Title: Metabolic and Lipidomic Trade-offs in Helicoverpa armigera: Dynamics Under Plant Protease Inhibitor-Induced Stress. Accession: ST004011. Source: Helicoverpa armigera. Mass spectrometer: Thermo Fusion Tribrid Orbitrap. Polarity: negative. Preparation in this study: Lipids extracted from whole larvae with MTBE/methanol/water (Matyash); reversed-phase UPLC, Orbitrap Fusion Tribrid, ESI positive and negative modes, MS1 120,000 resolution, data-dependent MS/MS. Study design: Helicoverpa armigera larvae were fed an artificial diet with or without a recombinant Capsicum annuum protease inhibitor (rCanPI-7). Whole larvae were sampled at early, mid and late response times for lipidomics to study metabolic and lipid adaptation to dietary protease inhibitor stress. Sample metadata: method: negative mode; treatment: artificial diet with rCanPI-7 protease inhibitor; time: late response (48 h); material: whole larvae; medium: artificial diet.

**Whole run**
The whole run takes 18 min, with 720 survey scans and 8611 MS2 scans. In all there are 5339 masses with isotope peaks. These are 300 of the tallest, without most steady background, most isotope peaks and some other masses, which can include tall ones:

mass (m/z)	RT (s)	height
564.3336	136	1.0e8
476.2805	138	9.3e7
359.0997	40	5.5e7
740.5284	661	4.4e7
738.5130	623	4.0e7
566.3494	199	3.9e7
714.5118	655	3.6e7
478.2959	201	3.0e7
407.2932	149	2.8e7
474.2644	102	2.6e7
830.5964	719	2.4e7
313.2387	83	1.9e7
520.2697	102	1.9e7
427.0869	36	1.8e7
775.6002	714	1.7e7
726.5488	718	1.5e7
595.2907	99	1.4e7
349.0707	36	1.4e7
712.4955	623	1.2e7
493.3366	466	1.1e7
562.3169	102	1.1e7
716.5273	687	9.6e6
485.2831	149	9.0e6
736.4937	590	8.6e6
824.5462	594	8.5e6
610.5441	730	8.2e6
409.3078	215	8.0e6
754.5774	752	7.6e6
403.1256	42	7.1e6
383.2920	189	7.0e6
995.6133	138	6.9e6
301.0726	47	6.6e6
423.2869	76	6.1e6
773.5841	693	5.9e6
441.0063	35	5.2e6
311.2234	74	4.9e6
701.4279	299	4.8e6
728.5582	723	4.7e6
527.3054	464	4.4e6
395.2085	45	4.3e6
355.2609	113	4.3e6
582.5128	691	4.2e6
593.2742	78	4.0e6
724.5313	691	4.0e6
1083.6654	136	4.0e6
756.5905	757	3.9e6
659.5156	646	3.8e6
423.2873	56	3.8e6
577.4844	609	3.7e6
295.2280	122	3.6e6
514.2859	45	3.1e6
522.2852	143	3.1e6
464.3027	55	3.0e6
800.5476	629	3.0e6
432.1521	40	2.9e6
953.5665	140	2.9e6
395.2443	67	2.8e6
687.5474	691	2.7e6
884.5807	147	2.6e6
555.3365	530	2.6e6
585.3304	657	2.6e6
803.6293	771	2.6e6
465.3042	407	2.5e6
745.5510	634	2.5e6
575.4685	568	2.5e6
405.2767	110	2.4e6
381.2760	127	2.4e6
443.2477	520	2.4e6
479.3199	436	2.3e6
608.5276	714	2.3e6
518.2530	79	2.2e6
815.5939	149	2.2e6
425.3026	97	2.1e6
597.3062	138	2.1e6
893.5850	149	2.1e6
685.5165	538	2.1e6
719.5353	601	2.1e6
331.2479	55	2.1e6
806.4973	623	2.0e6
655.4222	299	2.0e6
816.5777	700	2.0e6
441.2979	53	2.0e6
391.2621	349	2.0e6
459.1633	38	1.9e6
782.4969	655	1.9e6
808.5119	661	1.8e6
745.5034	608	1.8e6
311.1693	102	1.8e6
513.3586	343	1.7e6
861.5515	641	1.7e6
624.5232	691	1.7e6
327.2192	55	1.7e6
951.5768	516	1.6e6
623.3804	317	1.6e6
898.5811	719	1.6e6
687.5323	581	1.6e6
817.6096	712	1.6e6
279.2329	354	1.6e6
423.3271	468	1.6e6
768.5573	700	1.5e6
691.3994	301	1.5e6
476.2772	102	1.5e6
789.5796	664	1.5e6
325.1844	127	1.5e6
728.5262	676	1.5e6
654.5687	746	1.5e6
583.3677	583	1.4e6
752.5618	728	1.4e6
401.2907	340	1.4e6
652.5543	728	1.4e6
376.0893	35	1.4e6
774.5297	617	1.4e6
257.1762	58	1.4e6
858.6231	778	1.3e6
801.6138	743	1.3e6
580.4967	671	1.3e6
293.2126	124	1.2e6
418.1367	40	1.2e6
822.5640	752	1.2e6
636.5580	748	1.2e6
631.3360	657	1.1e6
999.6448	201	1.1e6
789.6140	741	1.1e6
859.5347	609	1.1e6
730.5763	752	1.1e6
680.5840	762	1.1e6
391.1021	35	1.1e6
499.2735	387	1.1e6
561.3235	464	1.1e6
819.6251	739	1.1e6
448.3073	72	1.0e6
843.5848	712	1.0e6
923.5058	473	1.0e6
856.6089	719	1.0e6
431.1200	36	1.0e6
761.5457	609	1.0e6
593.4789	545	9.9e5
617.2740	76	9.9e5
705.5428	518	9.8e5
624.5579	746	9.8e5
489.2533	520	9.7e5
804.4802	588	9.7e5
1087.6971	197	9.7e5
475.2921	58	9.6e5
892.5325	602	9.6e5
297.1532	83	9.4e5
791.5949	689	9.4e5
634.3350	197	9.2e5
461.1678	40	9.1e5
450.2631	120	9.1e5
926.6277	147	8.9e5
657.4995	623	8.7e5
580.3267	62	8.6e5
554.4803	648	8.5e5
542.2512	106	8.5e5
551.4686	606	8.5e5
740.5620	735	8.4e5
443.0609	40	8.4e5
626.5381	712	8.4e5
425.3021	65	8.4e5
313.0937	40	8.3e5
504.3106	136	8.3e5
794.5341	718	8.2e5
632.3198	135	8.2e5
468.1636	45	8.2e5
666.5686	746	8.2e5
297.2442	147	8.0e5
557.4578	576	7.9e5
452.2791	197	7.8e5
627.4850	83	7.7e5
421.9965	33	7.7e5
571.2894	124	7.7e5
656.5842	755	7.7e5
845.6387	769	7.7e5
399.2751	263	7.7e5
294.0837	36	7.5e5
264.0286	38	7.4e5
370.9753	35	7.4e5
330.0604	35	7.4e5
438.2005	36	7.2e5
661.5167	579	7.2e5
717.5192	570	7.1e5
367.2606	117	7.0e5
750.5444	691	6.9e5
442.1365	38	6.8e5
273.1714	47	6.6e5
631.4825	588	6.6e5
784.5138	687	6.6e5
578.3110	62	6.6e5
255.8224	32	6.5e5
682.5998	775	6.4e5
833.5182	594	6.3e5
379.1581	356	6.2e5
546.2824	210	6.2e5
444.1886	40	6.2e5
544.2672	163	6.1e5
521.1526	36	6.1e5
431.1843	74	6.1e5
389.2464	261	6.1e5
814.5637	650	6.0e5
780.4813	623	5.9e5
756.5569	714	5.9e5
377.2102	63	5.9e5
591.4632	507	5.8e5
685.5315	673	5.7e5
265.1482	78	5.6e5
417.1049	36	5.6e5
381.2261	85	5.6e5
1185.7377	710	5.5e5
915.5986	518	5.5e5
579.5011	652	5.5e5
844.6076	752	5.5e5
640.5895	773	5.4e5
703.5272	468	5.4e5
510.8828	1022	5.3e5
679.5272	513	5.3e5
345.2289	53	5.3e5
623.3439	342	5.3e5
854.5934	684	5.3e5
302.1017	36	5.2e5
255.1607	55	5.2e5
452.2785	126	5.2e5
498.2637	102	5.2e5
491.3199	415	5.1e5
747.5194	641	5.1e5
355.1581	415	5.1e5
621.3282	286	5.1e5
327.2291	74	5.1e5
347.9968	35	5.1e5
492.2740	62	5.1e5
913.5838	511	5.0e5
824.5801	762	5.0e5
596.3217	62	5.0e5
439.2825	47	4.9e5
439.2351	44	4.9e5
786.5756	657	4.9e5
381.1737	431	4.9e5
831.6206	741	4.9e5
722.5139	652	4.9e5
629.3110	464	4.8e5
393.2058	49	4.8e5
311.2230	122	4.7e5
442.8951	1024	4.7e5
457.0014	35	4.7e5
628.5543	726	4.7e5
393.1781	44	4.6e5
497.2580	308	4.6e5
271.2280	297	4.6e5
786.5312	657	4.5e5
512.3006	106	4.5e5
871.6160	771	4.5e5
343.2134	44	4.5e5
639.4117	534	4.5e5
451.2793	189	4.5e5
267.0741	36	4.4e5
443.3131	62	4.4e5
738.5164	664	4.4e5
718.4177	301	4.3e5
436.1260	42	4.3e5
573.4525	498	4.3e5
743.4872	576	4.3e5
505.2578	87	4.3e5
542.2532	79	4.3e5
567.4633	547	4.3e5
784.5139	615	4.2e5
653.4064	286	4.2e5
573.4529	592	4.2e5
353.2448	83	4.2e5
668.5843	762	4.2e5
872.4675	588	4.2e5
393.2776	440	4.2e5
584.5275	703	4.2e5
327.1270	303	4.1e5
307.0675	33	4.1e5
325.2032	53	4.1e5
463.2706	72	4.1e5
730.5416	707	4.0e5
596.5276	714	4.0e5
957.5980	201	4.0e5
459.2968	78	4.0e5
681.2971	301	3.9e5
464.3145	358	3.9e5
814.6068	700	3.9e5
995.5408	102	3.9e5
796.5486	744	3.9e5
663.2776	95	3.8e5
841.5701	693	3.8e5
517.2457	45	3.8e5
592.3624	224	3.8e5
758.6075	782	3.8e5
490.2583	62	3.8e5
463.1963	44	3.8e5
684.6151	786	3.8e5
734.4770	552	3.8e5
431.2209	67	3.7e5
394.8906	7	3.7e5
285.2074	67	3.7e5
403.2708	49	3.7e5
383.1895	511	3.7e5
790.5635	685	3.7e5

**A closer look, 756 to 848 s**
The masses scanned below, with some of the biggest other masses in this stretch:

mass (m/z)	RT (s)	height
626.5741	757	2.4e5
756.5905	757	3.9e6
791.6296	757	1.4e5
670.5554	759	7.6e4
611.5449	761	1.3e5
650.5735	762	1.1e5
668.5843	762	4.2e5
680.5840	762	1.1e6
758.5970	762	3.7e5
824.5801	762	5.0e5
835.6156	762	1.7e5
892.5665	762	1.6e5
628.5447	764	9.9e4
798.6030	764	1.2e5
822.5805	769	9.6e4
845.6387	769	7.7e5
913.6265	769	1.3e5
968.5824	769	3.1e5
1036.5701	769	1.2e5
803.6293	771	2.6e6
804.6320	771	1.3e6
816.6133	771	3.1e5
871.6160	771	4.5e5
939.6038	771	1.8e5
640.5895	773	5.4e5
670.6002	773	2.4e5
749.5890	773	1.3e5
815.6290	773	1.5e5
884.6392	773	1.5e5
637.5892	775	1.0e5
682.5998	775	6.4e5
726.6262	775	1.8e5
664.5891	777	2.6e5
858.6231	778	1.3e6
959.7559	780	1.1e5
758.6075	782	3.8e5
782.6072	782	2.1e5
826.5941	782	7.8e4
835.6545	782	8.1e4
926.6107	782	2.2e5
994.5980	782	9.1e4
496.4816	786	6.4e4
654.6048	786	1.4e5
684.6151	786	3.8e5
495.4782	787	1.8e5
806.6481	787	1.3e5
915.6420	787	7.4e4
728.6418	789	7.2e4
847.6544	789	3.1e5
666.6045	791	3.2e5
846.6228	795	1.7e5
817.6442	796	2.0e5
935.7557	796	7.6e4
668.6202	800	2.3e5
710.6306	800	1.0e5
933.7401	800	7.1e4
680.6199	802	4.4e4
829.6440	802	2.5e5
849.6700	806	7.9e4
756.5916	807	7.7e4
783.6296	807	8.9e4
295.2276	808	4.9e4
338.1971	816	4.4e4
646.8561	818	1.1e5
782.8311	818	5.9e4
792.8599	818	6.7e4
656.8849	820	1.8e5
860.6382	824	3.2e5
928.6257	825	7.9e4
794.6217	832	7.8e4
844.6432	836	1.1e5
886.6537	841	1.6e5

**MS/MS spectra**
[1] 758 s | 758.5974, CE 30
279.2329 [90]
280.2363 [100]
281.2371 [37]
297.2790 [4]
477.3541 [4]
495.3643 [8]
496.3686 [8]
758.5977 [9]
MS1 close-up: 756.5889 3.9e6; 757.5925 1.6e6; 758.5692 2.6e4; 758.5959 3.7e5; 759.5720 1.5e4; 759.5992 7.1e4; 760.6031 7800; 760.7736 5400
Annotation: The ion is C43H83NO7P-. Confidence 0.97. Class: Glycerophospholipids. The selected precursor is its M+2 isotope peak.

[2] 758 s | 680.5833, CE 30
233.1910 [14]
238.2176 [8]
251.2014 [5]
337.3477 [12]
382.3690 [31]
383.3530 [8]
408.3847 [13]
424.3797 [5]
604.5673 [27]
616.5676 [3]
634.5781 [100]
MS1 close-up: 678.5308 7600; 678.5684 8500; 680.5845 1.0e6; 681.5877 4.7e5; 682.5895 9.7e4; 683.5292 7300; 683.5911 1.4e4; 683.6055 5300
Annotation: The ion is C41H78NO6-. Confidence 1.00.
Peaks:
233.1910 = C16H25O-
238.2176 = C15H28NO-
251.2014 = C16H27O2-
337.3477 = C23H45O-
382.3690 = C24H48NO2-
383.3530 = C24H47O3-
408.3847 = C26H50NO2-
424.3797 = C26H50NO3-
604.5673 = C39H74NO3- (C2H4O3 lost)
634.5781 = C40H76NO4- (CH2O2 lost)

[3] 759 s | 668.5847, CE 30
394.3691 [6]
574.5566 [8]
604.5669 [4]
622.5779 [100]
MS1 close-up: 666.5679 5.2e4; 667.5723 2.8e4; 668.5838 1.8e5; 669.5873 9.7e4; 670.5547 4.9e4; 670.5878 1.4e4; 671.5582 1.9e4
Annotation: The ion is C40H78NO6-. Confidence 1.00. Class: Fatty Acyls.
Peaks:
394.3691 = C25H48NO2-
574.5566 = C38H72NO2- (C2H6O4 lost)
604.5669 = C39H74NO3- (CH2O2 + H2O lost)
622.5779 = C39H76NO4- (CH2O2 lost)

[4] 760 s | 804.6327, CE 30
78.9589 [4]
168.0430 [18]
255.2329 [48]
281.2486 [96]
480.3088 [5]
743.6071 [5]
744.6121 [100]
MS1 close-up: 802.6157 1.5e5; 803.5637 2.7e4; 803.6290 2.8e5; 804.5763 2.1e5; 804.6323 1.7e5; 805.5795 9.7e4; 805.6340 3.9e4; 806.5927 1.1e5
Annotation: Lipid SM 38:1;O2 (C43H87N2O6P, [M+HCOO]-); chains and positions are not fixed. The selected precursor is its M+1 isotope peak. Confidence 0.92. The spectrum may be mixed.

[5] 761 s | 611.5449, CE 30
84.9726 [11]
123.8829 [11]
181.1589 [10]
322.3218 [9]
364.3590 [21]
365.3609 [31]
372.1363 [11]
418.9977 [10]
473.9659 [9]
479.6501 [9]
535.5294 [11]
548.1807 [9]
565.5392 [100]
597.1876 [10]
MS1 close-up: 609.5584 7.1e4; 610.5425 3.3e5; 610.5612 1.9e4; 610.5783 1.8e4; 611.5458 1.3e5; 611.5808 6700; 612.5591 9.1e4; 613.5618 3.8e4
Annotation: The ion is C37H72NO5-. The selected precursor is its M+1 isotope peak.

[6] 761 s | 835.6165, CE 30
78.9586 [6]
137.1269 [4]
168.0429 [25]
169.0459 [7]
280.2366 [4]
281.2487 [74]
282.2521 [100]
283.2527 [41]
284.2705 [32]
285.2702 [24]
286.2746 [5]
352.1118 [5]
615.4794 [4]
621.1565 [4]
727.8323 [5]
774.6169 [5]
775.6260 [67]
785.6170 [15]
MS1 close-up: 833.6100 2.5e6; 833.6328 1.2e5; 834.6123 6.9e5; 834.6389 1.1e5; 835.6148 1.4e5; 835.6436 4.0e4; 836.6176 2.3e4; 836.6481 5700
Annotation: Best ion formula, uncertain: C44H88N2O10P-. Another ion of the same compound would help confirm this. Confidence 0.73.
Peaks:
78.9586 = O3P-
168.0429 = C4H11NO4P-
281.2487 = C18H33O2-
615.4794 = C35H68O6P-

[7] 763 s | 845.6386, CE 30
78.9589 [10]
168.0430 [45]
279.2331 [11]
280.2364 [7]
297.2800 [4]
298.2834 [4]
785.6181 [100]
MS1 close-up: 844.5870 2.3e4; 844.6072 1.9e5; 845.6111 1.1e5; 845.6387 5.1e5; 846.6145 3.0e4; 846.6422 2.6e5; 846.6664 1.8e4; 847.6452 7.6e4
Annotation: Tentatively the lipid SM 40:2;O3 (C45H89N2O7P, [M+HCOO]-). Confidence 0.83.
Peaks:
78.9589 = O3P-
168.0430 = C4H11NO4P-
279.2331 = C18H31O2-
297.2800 = C19H37O2-
785.6181 = C44H86N2O7P- (C2H4O2 lost)

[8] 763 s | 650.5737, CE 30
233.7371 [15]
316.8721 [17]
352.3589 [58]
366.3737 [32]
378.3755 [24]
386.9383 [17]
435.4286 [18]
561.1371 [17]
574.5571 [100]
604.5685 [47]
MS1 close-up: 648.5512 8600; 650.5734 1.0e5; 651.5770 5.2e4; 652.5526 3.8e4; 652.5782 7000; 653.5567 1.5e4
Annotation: The ion is C40H76NO5-. Confidence 0.99.
Peaks:
352.3589 = C23H46NO-
366.3737 = C24H48NO-
378.3755 = C25H48NO-
574.5571 = C38H72NO2- (C2H4O3 lost)
604.5685 = C39H74NO3- (CH2O2 lost)

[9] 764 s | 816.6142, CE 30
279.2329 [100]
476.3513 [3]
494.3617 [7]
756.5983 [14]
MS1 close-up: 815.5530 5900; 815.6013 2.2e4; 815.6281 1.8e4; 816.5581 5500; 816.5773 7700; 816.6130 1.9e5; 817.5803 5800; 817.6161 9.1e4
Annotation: C45H87NO9P-; most likely C44H86NO7P as [M+HCOO]-. No structure assigned. Confidence 0.98. Class: Glycerophospholipids.
Peaks:
279.2329 = C18H31O2-
494.3617 = C25H53NO6P-

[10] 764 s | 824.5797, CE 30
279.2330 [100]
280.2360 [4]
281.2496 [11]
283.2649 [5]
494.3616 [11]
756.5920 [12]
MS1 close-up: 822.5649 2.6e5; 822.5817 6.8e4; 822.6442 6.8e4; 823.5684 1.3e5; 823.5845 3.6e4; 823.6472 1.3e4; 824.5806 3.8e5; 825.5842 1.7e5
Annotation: Probably PE O-38:2, C43H84NO7P, as [M-H+HCOONa]-. Another ion of the same compound would help confirm this. Confidence 0.84.
Peaks:
279.2330 = C18H31O2-
281.2496 = C18H33O2-
283.2649 = C18H35O2-
494.3616 = C25H53NO6P-

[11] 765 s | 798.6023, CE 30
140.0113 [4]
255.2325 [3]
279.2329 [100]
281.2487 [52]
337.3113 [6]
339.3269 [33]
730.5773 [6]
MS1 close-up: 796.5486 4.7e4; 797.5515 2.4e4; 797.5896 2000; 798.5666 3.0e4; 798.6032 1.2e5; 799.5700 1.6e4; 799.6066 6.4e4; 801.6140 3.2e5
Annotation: The fragments point to phosphatidylethanolamine: PE 18:2_22:0, C45H86NO8P, [M-H]-.
Peaks:
279.2329 = C18H31O2-
281.2487 = C18H33O2-
337.3113 = C22H41O2-
339.3269 = C22H43O2-
730.5773 = C41H81NO7P- (C4H4O lost)

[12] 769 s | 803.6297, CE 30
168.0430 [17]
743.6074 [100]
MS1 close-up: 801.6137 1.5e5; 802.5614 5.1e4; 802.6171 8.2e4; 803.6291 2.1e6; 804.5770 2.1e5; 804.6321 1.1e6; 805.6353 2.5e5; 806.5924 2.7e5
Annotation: Lipid SM 38:1;O2 (C43H87N2O6P, [M+HCOO]-); chains and positions are not fixed. Confidence 0.99.
Peaks:
168.0430 = C4H11NO4P-
743.6074 = C42H84N2O6P- (C2H4O2 lost)

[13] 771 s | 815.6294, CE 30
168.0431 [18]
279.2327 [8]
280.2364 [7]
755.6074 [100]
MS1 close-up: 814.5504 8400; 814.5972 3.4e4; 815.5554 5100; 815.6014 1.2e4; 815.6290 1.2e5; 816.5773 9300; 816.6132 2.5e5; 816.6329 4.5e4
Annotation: sphingomyelin; SM 39:2;O2; C44H87N2O6P; [M+HCOO]-.
Peaks:
168.0431 = C4H11NO4P-
279.2327 = C18H31O2-
755.6074 = C43H84N2O6P- (C2H4O2 lost)

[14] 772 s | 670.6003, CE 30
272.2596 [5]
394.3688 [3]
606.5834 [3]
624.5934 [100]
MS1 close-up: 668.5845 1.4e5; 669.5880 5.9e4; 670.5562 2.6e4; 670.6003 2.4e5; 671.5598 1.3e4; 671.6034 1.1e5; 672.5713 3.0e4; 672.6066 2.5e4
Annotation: The ion is C40H80NO6-. Confidence 1.00. Class: Sphingolipids.
Peaks:
272.2596 = C16H34NO2-
624.5934 = C39H78NO4- (CH2O2 lost)

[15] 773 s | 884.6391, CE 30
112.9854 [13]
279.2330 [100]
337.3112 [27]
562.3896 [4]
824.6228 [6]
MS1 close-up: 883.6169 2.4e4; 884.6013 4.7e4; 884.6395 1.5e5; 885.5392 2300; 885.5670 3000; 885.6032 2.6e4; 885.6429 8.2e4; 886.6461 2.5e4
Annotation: The fragments point to phosphatidylcholine: PC 18:2_22:1, C48H90NO8P, [M+HCOO]-. Chain lengths come from the fragments; sn-positions and double-bond positions are open.
Peaks:
279.2330 = C18H31O2-
337.3112 = C22H41O2-

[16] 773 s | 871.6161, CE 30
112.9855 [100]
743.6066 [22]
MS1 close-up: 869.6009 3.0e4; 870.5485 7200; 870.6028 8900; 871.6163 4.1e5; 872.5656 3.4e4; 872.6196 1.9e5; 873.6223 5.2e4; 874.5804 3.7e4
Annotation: Appears at about the same time as scan 12, and together they fit one molecule, C43H87N2O6P, as [M+HCOO]- there and [M+HCOO+HCOONa]- here. That would make the ion C45H89N2NaO10P-.
Peaks:
112.9855 = C2H2NaO4-

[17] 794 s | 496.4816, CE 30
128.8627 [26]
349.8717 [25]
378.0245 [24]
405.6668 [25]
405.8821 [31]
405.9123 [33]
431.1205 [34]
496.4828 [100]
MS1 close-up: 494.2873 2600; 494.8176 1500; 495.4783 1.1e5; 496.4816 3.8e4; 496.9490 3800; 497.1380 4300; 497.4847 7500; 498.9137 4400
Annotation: Best ion formula, uncertain: C32H63O3-. The selected precursor is its M+1 isotope peak.

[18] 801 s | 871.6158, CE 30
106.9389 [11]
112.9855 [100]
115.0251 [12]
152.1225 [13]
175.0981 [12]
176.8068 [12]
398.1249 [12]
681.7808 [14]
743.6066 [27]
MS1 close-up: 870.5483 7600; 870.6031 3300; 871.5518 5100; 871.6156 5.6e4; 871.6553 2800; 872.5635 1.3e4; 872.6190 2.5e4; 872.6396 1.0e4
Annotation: This mass peaks at the same time as that of scan 12, and together they fit one molecule, C43H87N2O6P, as [M+HCOO]- there and [M+HCOO+HCOONa]- here. So this ion is probably C45H89N2NaO10P-.
Peaks:
112.9855 = C2H2NaO4-

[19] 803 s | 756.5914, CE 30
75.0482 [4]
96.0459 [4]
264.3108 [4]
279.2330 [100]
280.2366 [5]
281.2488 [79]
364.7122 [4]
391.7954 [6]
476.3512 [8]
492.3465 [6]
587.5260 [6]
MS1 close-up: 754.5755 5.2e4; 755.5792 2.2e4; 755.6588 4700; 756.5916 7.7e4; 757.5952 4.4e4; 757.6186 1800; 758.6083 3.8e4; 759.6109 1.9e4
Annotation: C43H83NO7P-; most likely C43H84NO7P as [M-H]-. No structure assigned. Confidence 0.98.
Peaks:
279.2330 = C18H31O2-
281.2488 = C18H33O2-
476.3512 = C25H51NO5P-
492.3465 = C25H51NO6P-

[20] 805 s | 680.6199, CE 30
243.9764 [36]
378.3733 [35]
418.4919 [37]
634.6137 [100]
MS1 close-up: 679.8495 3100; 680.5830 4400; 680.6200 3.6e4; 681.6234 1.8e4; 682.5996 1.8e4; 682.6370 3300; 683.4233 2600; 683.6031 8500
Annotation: The ion is C42H82NO5-. Confidence 0.94. Class: Sphingolipids.
Peaks:
378.3733 = C25H48NO-
634.6137 = C41H80NO3- (CH2O2 lost)

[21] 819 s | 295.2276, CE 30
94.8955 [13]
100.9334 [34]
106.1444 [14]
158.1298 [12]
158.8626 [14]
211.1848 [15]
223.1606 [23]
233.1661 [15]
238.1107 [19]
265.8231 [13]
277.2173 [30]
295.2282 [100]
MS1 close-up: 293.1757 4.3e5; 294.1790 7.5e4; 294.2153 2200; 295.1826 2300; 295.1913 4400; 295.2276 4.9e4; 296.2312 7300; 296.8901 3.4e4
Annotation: The ion is C18H31O3-. A better scan would help confirm this. Much of the strong signal is not assigned to this ion.

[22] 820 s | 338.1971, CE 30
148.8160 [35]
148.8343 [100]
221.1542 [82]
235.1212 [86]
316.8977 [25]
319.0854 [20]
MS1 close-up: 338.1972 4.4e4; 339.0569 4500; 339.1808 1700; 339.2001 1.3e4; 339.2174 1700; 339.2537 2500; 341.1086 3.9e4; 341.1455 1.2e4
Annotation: Best ion formula, uncertain: C18H28NO5-. A better scan would help confirm this. Much of the strong signal is not assigned to this ion.

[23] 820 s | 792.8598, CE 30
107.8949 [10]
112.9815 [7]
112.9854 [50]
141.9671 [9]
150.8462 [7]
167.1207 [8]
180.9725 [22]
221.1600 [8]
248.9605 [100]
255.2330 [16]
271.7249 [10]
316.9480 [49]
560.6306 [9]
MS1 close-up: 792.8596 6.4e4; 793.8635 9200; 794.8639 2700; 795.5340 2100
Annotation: Reads as salt cluster ion (C12O12F18Na5-). Confidence 0.53.

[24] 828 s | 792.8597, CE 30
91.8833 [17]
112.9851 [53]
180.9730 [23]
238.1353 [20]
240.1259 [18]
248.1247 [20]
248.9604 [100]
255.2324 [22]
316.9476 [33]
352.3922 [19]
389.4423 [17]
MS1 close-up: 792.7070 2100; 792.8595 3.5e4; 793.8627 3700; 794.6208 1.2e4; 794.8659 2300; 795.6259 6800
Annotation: Reads as salt cluster ion (C12H8O20F6Na9-). Confidence 0.64.

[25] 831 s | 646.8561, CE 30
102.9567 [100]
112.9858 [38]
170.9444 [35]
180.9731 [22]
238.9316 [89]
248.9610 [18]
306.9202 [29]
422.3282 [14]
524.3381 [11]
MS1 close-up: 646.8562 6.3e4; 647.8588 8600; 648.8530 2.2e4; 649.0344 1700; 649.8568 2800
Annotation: Reads as inorganic or metal-containing ion. Confidence 0.80.

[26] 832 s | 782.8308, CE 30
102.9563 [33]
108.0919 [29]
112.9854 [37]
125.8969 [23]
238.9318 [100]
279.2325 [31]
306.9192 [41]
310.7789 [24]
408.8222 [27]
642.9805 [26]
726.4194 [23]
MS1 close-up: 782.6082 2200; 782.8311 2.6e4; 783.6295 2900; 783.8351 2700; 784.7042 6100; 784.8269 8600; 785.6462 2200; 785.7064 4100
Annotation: Reads as salt cluster ion (C11H11O22ClNa11-). A better scan would help confirm this. Confidence 0.90.

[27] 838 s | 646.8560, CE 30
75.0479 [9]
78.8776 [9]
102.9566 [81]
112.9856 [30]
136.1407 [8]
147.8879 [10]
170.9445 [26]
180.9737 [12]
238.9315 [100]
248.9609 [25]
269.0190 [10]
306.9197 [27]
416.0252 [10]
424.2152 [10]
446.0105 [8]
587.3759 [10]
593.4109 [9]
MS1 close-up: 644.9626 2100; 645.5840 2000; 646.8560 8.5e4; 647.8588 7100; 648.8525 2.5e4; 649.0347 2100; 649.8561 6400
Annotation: Reads as inorganic or metal-containing ion. Confidence 0.80.

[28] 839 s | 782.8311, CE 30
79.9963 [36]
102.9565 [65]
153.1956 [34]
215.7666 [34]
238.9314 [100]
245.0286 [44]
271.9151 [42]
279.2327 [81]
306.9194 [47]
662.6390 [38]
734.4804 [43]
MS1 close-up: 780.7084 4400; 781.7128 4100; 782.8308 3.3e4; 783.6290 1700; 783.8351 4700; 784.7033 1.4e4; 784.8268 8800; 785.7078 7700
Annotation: Reads as salt cluster ion (C11H11O22ClNa11-). A better scan would help confirm this. Confidence 0.90.

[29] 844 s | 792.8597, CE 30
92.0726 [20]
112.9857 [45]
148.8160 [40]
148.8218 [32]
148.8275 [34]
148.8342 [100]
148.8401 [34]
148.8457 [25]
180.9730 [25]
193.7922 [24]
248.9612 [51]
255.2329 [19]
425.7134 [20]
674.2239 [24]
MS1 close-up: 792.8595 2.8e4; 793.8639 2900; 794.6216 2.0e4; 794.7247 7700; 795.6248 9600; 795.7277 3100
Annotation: Reads as salt cluster ion (C12O12F18Na5-). Confidence 0.67.

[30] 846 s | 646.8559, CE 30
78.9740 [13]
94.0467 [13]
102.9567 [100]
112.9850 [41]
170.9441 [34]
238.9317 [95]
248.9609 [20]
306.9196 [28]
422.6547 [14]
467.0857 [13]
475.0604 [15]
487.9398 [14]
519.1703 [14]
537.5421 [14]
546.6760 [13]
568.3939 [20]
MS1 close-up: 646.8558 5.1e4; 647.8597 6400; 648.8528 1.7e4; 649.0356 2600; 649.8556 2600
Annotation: Reads as inorganic or metal-containing ion. Confidence 0.80.

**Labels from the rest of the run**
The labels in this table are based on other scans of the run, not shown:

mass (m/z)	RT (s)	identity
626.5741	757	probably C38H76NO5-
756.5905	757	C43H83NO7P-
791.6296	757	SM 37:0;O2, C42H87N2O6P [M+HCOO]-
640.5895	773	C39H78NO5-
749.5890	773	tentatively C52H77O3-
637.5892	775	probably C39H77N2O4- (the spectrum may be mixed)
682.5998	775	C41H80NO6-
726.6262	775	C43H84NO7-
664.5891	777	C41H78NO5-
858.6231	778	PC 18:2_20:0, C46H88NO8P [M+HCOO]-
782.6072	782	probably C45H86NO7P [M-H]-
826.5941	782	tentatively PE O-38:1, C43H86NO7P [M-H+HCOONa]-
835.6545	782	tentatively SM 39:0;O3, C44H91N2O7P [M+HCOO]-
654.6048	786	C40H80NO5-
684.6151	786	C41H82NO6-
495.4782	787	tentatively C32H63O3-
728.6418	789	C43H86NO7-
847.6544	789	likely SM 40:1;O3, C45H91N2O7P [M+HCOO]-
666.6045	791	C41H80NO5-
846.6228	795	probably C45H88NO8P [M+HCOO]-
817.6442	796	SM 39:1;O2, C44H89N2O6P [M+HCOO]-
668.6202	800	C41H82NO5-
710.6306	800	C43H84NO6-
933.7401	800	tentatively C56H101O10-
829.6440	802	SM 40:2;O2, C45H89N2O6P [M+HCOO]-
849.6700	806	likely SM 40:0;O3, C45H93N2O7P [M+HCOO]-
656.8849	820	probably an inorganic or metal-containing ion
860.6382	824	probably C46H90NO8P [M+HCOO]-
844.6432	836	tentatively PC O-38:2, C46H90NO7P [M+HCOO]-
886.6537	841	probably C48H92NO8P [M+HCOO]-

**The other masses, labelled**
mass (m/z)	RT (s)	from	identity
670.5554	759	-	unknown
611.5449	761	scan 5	perhaps an isotope peak of C37H72NO5-
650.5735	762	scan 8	C40H76NO5-
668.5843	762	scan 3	C40H78NO6-
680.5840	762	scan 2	C41H78NO6-
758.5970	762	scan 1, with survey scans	probably an isotope peak of 756.5905
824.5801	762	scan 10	likely PE O-38:2, C43H84NO7P [M-H+HCOONa]-
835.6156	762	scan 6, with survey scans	probably an isotope peak of 832.6079, and not the ion that its scan alone suggests
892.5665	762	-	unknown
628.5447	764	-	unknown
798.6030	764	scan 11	PE 18:2_22:0, C45H86NO8P [M-H]-
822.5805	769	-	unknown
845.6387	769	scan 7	tentatively SM 40:2;O3, C45H89N2O7P [M+HCOO]-
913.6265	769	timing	probably [M+HCOO+HCOONa]- of the molecule that gives 845.6387 (tentatively SM 40:2;O3)
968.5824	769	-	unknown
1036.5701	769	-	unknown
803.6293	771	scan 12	SM 38:1;O2, C43H87N2O6P [M+HCOO]-
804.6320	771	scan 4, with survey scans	probably an isotope peak of 803.6293
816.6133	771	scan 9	probably C44H86NO7P [M+HCOO]-
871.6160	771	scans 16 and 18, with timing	probably [M+HCOO+HCOONa]- of the molecule that gives 803.6293 (SM 38:1;O2)
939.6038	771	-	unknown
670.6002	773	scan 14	C40H80NO6-
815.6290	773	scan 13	SM 39:2;O2, C44H87N2O6P [M+HCOO]-
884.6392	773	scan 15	PC 18:2_22:1, C48H90NO8P [M+HCOO]-
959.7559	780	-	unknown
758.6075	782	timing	probably [M-H]- of the molecule that gives 826.5941 (tentatively PE O-38:1)
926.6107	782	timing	probably [M+HCOO+HCOONa]- of the molecule that gives 858.6231 (PC 18:2_20:0)
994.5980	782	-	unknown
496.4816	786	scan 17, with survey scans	probably an isotope peak of 495.4782
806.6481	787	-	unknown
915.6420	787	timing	probably [M+HCOO+HCOONa]- of the molecule that gives 847.6544 (likely SM 40:1;O3)
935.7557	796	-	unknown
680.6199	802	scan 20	C42H82NO5-
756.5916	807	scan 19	probably C43H84NO7P [M-H]-
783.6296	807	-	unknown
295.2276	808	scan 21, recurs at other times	probably C18H31O3- (the spectrum may be mixed) (perhaps background, or a peak's tail)
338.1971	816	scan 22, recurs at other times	tentatively C18H28NO5- (the spectrum may be mixed) (perhaps background, or a peak's tail)
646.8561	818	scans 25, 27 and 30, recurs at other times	probably an inorganic or metal-containing ion (perhaps background, or a peak's tail)
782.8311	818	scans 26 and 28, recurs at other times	probably a salt cluster ion (perhaps background, or a peak's tail)
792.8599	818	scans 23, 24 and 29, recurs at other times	probably a salt cluster ion (perhaps background, or a peak's tail)
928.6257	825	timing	probably [M+HCOO+HCOONa]- of the molecule that gives 860.6382 (C46H90NO8P)
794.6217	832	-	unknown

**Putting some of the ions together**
- At 769 s, 2 masses probably come from one molecule, tentatively SM 40:2;O3 (C45H89N2O7P): 845.6387 [M+HCOO]- and 913.6265 [M+HCOO+HCOONa]-.
- At 771 s, 2 masses probably come from one molecule, SM 38:1;O2 (C43H87N2O6P): 803.6293 [M+HCOO]- and 871.6160 [M+HCOO+HCOONa]-.
- At 778 s, 2 masses probably come from one molecule, PC 18:2_20:0 (C46H88NO8P): 858.6231 [M+HCOO]- and 926.6107 [M+HCOO+HCOONa]-.
- At 782 s, 2 masses probably come from one molecule, tentatively PE O-38:1 (C43H86NO7P): 826.5941 [M-H+HCOONa]- and 758.6075 [M-H]-.
- At 789 s, 2 masses probably come from one molecule, likely SM 40:1;O3 (C45H91N2O7P): 847.6544 [M+HCOO]- and 915.6420 [M+HCOO+HCOONa]-.
- At 824 s, 2 masses probably come from one molecule, C46H90NO8P: 860.6382 [M+HCOO]- and 928.6257 [M+HCOO+HCOONa]-.